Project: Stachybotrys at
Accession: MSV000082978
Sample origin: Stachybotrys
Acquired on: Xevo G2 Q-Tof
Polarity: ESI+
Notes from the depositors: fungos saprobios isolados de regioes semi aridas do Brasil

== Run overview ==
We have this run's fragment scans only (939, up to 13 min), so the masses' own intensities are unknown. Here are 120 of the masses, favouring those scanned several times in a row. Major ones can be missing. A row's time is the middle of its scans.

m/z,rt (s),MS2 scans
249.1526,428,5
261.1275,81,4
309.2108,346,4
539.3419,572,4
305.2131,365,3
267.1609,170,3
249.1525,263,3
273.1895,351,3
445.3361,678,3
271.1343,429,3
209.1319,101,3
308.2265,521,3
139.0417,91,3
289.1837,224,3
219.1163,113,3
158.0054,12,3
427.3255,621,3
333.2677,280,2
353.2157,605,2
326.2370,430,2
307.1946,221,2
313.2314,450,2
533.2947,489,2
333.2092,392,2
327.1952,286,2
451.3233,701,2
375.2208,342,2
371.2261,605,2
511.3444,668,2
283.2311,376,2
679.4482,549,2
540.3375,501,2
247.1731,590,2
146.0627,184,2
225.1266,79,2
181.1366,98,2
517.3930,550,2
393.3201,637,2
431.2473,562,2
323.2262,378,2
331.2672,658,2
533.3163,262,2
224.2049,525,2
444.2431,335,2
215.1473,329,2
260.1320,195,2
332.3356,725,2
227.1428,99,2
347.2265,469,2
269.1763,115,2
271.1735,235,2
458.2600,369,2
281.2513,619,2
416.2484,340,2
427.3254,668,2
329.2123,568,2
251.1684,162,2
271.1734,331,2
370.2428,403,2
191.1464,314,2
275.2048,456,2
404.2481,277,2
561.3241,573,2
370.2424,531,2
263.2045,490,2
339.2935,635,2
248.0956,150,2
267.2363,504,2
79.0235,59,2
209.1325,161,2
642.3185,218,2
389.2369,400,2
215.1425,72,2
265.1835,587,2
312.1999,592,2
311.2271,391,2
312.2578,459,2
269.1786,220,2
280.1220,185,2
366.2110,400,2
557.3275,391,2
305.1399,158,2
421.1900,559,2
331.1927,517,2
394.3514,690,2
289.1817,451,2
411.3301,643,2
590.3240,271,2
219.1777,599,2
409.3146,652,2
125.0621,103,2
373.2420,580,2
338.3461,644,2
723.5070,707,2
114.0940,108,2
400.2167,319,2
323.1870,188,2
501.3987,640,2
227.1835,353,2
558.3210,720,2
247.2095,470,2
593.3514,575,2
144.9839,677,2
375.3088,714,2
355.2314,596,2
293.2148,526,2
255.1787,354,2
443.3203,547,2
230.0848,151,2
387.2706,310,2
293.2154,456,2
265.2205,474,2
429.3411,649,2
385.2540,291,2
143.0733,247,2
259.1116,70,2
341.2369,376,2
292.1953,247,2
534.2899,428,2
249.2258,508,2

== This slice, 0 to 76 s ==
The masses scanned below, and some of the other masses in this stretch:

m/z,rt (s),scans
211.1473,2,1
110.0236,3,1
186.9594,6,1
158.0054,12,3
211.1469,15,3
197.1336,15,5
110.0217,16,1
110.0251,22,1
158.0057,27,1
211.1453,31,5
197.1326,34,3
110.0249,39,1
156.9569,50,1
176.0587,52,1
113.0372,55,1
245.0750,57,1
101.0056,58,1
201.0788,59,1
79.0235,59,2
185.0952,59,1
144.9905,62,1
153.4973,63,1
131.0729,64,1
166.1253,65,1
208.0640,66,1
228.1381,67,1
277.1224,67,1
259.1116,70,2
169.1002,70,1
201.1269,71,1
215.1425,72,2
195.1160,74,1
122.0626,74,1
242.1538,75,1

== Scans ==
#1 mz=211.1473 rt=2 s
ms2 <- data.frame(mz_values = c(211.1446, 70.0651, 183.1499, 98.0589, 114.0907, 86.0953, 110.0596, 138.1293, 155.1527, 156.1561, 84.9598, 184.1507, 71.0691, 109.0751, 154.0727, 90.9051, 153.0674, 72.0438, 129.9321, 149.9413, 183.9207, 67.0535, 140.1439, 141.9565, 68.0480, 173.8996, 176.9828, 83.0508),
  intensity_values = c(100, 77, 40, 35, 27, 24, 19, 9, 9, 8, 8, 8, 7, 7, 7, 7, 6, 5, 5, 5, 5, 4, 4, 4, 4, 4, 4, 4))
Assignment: [M+H]+ of C11H18N2O2; a weak lead is Cyclo(proline-leucine), CC(C)CC1NC(=O)C2CCCN2C1=O or something close to it. Confidence 0.58.
Peaks:
- 211.1446: C11H19N2O2+ (precursor)
- 183.1499: C10H19N2O+ (CO lost)
- 140.1439: C9H18N+ (C2HNO2 lost)
- 114.0907: C6H12NO+ (C5H7NO lost)
- 110.0596: C6H8NO+ (C5H11NO lost)
- 109.0751: C6H9N2+ (C5H10O2 lost)
- 98.0589: C5H8NO+ (C6H11NO lost)
- 86.0953: C5H12N+ (C6H7NO2 lost)
- 72.0438: C3H6NO+ (C8H13NO lost)
- 70.0651: C4H8N+ (C7H11NO2 lost)
- 67.0535: C5H7+ (C6H12N2O2 lost)

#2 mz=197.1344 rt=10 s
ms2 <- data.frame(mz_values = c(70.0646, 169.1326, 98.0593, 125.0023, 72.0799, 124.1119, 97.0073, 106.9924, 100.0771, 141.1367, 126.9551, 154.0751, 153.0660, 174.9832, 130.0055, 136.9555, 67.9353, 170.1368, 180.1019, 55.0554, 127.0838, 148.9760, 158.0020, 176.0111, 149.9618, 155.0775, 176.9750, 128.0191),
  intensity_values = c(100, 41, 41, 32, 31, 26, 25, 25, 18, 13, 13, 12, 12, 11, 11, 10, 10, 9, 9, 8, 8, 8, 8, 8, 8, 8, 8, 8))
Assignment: By mass alone: 72.0799 C4H10N+.

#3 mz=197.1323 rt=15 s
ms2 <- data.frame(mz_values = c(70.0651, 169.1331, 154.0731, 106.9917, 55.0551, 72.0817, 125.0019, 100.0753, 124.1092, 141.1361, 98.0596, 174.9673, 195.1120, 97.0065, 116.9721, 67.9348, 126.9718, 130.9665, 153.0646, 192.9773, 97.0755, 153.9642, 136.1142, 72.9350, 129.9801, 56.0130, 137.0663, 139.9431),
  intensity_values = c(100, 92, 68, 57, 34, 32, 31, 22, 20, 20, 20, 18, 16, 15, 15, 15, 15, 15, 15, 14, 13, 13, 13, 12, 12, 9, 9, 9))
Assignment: By mass alone: 55.0551 C4H7+.

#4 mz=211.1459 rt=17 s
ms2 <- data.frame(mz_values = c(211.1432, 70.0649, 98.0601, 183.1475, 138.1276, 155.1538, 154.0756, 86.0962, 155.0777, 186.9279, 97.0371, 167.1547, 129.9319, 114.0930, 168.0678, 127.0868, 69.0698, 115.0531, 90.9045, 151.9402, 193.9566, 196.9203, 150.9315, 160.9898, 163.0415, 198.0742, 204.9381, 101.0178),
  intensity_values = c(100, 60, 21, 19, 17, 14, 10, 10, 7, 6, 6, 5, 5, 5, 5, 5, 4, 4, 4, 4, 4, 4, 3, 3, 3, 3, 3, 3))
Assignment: C11H18N2O2, [M+H]+: Cyclo(proline-leucine) or an isomer (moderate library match). CC(C)CC1NC(=O)C2CCCN2C1=O.
Peaks:
- 211.1432: C11H19N2O2+ (precursor)
- 183.1475: C10H19N2O+ (CO lost)
- 167.1547: C10H19N2+ (CO2 lost)
- 155.1538: C9H19N2+ (C2O2 lost)
- 138.1276: C9H16N+ (C2H3NO2 lost)
- 127.0868: C6H11N2O+ (C5H8O lost)
- 98.0601: C5H8NO+ (C6H11NO lost)
- 86.0962: C5H12N+ (C6H7NO2 lost)
- 70.0649: C4H8N+ (C7H11NO2 lost)

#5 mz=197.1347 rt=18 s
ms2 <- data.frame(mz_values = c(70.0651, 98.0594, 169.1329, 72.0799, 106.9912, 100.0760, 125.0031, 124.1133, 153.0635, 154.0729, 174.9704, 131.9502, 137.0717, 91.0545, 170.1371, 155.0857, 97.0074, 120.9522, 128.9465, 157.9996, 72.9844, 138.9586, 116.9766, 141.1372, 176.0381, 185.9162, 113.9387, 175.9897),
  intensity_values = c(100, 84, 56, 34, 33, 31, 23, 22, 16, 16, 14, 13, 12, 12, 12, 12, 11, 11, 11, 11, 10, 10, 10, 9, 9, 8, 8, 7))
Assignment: Mass differences fit C3H6 to 155.0857. By mass alone: 91.0545 C7H7+, 72.0799 C4H10N+.

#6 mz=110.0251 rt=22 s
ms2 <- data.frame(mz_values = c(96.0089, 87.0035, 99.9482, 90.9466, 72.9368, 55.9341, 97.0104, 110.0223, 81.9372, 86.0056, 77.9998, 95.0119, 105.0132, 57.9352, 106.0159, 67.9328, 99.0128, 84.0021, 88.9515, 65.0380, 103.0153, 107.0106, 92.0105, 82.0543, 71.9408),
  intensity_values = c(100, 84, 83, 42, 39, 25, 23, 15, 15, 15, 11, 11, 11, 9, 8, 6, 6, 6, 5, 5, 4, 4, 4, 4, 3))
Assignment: By mass alone: 96.0089 C4H2NO2+.

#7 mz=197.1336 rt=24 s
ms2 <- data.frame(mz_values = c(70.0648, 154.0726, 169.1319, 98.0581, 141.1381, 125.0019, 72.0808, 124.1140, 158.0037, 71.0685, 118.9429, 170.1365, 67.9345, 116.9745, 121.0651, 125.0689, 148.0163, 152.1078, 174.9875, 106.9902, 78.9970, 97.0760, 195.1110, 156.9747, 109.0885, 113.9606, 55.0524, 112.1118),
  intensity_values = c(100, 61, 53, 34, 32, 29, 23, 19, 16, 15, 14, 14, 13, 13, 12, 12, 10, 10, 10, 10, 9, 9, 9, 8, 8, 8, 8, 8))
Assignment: No annotation.

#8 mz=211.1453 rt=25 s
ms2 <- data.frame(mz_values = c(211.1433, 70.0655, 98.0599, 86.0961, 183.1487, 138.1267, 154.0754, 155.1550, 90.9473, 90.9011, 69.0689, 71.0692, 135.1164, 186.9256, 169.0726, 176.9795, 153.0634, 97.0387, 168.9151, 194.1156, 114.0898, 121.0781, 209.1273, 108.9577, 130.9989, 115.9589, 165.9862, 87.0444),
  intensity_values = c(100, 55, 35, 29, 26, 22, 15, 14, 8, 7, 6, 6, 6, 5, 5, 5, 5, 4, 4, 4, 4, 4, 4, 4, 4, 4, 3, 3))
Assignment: [M+H]+ of C11H18N2O2. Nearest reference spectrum Cyclo(proline-leucine), CC(C)CC1NC(=O)C2CCCN2C1=O; the fit is partial, so an isomer is as likely.
Peaks:
- 211.1433: C11H19N2O2+ (precursor)
- 183.1487: C10H19N2O+ (CO lost)
- 155.1550: C9H19N2+ (C2O2 lost)
- 138.1267: C9H16N+ (C2H3NO2 lost)
- 98.0599: C5H8NO+ (C6H11NO lost)
- 86.0961: C5H12N+ (C6H7NO2 lost)
- 70.0655: C4H8N+ (C7H11NO2 lost)

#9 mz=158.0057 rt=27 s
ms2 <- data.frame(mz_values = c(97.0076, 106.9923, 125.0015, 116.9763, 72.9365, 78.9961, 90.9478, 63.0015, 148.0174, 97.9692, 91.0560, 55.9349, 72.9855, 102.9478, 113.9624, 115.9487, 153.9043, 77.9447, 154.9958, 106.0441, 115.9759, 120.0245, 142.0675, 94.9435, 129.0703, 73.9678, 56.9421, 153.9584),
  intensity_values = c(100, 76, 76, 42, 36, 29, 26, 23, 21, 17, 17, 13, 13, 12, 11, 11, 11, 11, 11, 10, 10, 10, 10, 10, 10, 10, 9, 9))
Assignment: Unassigned.

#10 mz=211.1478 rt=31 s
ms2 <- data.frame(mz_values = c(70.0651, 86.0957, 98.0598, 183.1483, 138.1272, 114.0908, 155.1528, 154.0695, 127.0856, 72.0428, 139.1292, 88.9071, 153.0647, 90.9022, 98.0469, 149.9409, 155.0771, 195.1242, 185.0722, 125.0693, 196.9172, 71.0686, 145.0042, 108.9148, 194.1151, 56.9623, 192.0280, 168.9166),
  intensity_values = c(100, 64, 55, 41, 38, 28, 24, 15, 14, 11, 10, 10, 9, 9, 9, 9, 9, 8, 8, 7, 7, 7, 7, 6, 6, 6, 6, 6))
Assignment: Not annotated.

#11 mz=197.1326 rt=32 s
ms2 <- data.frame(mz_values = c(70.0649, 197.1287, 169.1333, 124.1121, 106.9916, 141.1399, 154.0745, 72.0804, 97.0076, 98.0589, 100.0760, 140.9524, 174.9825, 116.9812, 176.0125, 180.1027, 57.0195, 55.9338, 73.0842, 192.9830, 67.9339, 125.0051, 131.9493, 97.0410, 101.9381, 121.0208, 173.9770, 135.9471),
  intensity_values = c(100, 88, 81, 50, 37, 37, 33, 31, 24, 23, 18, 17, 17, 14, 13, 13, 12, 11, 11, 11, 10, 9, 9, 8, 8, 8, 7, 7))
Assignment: Unknown.

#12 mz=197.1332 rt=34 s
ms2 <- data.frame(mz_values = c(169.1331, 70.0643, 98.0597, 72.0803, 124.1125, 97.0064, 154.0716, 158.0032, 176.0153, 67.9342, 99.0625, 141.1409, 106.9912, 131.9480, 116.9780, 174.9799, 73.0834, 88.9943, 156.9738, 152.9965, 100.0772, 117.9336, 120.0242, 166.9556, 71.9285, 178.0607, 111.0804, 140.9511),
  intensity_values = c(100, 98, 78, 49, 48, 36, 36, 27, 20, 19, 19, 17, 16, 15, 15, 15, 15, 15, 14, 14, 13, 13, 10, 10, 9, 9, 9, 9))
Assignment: Unassigned.

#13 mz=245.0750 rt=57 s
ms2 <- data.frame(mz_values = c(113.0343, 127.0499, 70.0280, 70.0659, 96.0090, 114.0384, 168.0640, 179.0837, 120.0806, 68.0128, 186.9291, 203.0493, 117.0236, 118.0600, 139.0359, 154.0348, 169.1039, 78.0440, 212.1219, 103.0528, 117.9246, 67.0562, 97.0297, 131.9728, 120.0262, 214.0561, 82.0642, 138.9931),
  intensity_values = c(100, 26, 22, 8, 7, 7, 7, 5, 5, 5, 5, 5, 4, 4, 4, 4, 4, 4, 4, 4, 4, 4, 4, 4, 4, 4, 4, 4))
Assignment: By mass alone: 120.0806 C8H10N+, 70.0280 C3H4NO+, 68.0128 C3H2NO+.

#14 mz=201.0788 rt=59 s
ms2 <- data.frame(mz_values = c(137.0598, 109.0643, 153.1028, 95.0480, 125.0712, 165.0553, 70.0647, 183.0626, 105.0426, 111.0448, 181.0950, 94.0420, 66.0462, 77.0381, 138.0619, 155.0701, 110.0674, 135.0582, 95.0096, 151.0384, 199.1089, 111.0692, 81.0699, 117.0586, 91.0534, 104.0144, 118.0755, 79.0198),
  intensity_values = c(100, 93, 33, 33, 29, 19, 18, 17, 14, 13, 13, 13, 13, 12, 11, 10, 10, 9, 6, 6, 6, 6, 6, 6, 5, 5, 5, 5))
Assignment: Mass differences fit 2 H2O to 165.0553, CH2O2 to 155.0701, CH2O2 + H2O to 137.0598. By mass alone: 153.1028 C8H13N2O+, 125.0712 C6H9N2O+, 91.0534 C7H7+, 81.0699 C6H9+, 77.0381 C6H5+, 70.0647 C4H8N+. Possible markers: 70.0647 (proline immonium).

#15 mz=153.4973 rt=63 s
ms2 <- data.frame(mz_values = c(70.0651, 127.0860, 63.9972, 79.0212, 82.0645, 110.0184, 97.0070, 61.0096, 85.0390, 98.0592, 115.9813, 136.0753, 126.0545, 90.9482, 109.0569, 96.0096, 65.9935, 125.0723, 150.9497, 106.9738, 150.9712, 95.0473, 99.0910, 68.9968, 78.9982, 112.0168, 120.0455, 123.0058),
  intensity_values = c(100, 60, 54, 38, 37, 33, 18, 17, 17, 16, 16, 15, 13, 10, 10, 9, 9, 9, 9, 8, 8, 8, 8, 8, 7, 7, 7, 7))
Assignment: No annotation.

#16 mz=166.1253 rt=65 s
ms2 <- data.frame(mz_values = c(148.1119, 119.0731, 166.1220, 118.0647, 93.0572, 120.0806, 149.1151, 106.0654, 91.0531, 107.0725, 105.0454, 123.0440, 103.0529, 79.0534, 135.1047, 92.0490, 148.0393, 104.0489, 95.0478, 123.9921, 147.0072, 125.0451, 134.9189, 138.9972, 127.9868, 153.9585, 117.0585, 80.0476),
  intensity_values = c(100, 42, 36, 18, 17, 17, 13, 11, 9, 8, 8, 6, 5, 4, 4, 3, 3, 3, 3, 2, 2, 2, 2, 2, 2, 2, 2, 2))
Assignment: The ion is C10H16NO+. Confidence 1.00.
Peaks:
- 166.1220: C10H16NO+ (precursor)
- 148.1119: C10H14N+ (H2O lost)
- 120.0806: C8H10N+ (C2H6O lost)
- 119.0731: C8H9N+•
- 118.0647: C8H8N+
- 106.0654: C7H8N+ (C3H8O lost)
- 93.0572: C6H7N+•
- 91.0531: C7H7+ (C3H9NO lost)
- 79.0534: C6H7+ (C4H9NO lost)

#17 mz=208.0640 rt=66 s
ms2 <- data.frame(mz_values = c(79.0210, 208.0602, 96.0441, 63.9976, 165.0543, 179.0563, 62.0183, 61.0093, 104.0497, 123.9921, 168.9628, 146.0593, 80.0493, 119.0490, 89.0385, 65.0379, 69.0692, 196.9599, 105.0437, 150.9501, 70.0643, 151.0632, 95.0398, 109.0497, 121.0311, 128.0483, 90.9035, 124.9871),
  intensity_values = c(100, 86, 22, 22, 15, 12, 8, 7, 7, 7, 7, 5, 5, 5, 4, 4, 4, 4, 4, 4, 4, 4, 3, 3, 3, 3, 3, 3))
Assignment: By mass alone: 104.0497 C7H6N+, 80.0493 C5H6N+.

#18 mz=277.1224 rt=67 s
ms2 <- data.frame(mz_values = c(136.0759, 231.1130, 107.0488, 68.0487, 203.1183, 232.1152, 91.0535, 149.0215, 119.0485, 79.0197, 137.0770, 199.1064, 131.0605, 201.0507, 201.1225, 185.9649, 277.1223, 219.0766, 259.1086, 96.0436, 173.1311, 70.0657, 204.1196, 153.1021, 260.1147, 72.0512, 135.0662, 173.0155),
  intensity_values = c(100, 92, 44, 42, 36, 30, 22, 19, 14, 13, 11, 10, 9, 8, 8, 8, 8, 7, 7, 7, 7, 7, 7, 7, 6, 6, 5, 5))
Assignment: Ion C14H17N2O4+, likely [M+H]+ of C14H16N2O4; structure open. Confidence 0.84.
Peaks:
- 259.1086: C14H15N2O3+ (H2O lost)
- 231.1130: C13H15N2O2+ (CH2O2 lost)
- 219.0766: C11H11N2O3+ (C3H6O lost)
- 203.1183: C12H15N2O+ (C2H2O3 lost)
- 173.1311: C13H17+ (CN2O4 lost)
- 153.1021: C8H13N2O+ (C6H4O3 lost)
- 136.0759: C8H10NO+ (C6H7NO3 lost)
- 131.0605: C8H7N2+ (C6H10O4 lost)
- 119.0485: C8H7O+ (C6H10N2O3 lost)
- 107.0488: C7H7O+ (C7H10N2O3 lost)
- 96.0436: C5H6NO+ (C9H11NO3 lost)
- 91.0535: C7H7+ (C7H10N2O4 lost)
- 70.0657: C4H8N+
- 68.0487: C4H6N+

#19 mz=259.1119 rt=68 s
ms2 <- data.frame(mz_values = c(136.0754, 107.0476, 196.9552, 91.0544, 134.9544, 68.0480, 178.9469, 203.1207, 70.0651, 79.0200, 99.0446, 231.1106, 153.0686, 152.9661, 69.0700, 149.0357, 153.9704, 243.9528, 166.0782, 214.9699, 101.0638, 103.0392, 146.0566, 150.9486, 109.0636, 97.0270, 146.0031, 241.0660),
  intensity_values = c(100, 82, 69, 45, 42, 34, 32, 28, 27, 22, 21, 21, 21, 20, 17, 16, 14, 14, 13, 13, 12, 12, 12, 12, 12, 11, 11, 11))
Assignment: Comes out with scan 18, and the two masses fit one molecule, C14H16N2O4, as [M+H]+ there and [M+H-H2O]+ here. From this scan alone: By mass alone: 103.0392 C4H7O3+, 99.0446 C5H7O2+, 91.0544 C7H7+, 70.0651 C4H8N+, 69.0700 C5H9+. Possible markers: 91.0544 (benzyl or tropylium), 70.0651 (proline immonium).

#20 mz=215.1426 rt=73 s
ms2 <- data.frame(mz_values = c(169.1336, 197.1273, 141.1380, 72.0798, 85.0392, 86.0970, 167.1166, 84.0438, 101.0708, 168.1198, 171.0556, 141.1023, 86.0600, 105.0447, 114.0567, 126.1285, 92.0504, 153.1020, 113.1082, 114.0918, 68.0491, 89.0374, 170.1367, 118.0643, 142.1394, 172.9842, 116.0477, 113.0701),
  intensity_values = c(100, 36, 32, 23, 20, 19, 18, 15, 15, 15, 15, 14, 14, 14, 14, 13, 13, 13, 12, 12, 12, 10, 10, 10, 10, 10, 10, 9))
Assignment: Ion C10H19N2O3+, likely [M+H]+ of C10H18N2O3; structure open. This scan alone may not settle the call. Confidence 0.76.
Peaks:
- 197.1273: C10H17N2O2+ (H2O lost)
- 169.1336: C9H17N2O+ (CH2O2 lost)
- 167.1166: C9H15N2O+ (CH4O2 lost)
- 153.1020: C8H13N2O+ (C2H6O2 lost)
- 141.1380: C8H17N2+ (C2H2O3 lost)
- 141.1023: C7H13N2O+ (C3H6O2 lost)
- 126.1285: C8H16N+ (C2H3NO3 lost)
- 118.0643: C8H8N+
- 114.0918: C6H12NO+ (C4H7NO2 lost)
- 113.0701: C5H9N2O+ (C5H10O2 lost)
- 105.0447: C6H5N2+
- 101.0708: C4H9N2O+ (C6H10O2 lost)
- 92.0504: C6H6N+
- 89.0374: C7H5+
- 86.0970: C5H12N+ (C5H7NO3 lost)
- 86.0600: C4H8NO+ (C6H11NO2 lost)
- 85.0392: C3H5N2O+ (C7H14O2 lost)
- 84.0438: C4H6NO+ (C6H13NO2 lost)
- 72.0798: C4H10N+ (C6H9NO3 lost)
- 68.0491: C4H6N+ (C6H13NO3 lost)
Candidates for C10H18N2O3 [M+H]+, with the chance of each:
- CC(C)CC1NC(=O)C(C(C)O)NC1=O (0.16)
- 3-butan-2-yl-6-(1-hydroxyethyl)piperazine-2,5-dione, CCC(C)C1NC(=O)C(C(C)O)NC1=O (in silico) (0.07)
- other (0.77)

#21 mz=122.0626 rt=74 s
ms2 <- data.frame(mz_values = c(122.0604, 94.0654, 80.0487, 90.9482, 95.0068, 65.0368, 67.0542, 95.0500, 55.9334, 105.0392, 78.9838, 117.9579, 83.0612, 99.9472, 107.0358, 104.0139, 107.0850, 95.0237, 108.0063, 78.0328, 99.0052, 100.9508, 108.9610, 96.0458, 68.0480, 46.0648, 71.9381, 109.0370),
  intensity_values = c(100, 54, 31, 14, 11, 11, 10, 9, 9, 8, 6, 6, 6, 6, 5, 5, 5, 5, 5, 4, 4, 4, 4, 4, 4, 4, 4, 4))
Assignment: Mass differences fit HCN to 95.0500, CO to 94.0654. By mass alone: 95.0500 C6H7O+, 46.0648 C2H8N+.

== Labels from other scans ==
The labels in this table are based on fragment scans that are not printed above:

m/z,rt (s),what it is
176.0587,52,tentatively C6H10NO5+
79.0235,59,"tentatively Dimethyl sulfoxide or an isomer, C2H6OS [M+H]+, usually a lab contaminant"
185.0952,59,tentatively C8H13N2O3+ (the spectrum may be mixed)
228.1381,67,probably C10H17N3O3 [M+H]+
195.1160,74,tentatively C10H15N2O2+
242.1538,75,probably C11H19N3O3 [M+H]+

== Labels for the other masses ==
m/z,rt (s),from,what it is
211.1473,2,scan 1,"tentatively Cyclo(proline-leucine) or an isomer, C11H18N2O2 [M+H]+"
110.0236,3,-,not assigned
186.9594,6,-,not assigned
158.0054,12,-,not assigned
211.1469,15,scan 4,"tentatively Cyclo(proline-leucine) or an isomer, C11H18N2O2 [M+H]+"
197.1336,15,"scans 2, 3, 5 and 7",not assigned
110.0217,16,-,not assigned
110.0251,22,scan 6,not assigned
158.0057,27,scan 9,not assigned
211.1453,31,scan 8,"tentatively Cyclo(proline-leucine) or an isomer, C11H18N2O2 [M+H]+"
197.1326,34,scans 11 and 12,not assigned
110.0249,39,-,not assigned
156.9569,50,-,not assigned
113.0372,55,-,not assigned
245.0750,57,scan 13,not assigned
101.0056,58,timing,"probably [M+Na]+ of the molecule that gives 79.0235 (tentatively Dimethyl sulfoxide or an isomer), usually a lab contaminant"
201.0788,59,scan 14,not assigned
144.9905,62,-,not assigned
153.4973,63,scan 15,not assigned
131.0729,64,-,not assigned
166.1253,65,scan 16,C10H16NO+
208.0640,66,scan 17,not assigned
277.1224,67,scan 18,probably C14H16N2O4 [M+H]+
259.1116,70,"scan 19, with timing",probably [M+H-H2O]+ of the molecule that gives 277.1224 (C14H16N2O4)
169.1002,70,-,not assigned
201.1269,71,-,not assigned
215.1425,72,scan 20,probably C10H18N2O3 [M+H]+
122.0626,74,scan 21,not assigned

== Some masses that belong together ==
- At 59 s, 2 masses probably come from one molecule, tentatively Dimethyl sulfoxide or an isomer (C2H6OS), usually a lab contaminant: 79.0235 [M+H]+ and 101.0056 [M+Na]+.
- At 67 s, 2 masses probably come from one molecule, C14H16N2O4: 277.1224 [M+H]+ and 259.1116 [M+H-H2O]+.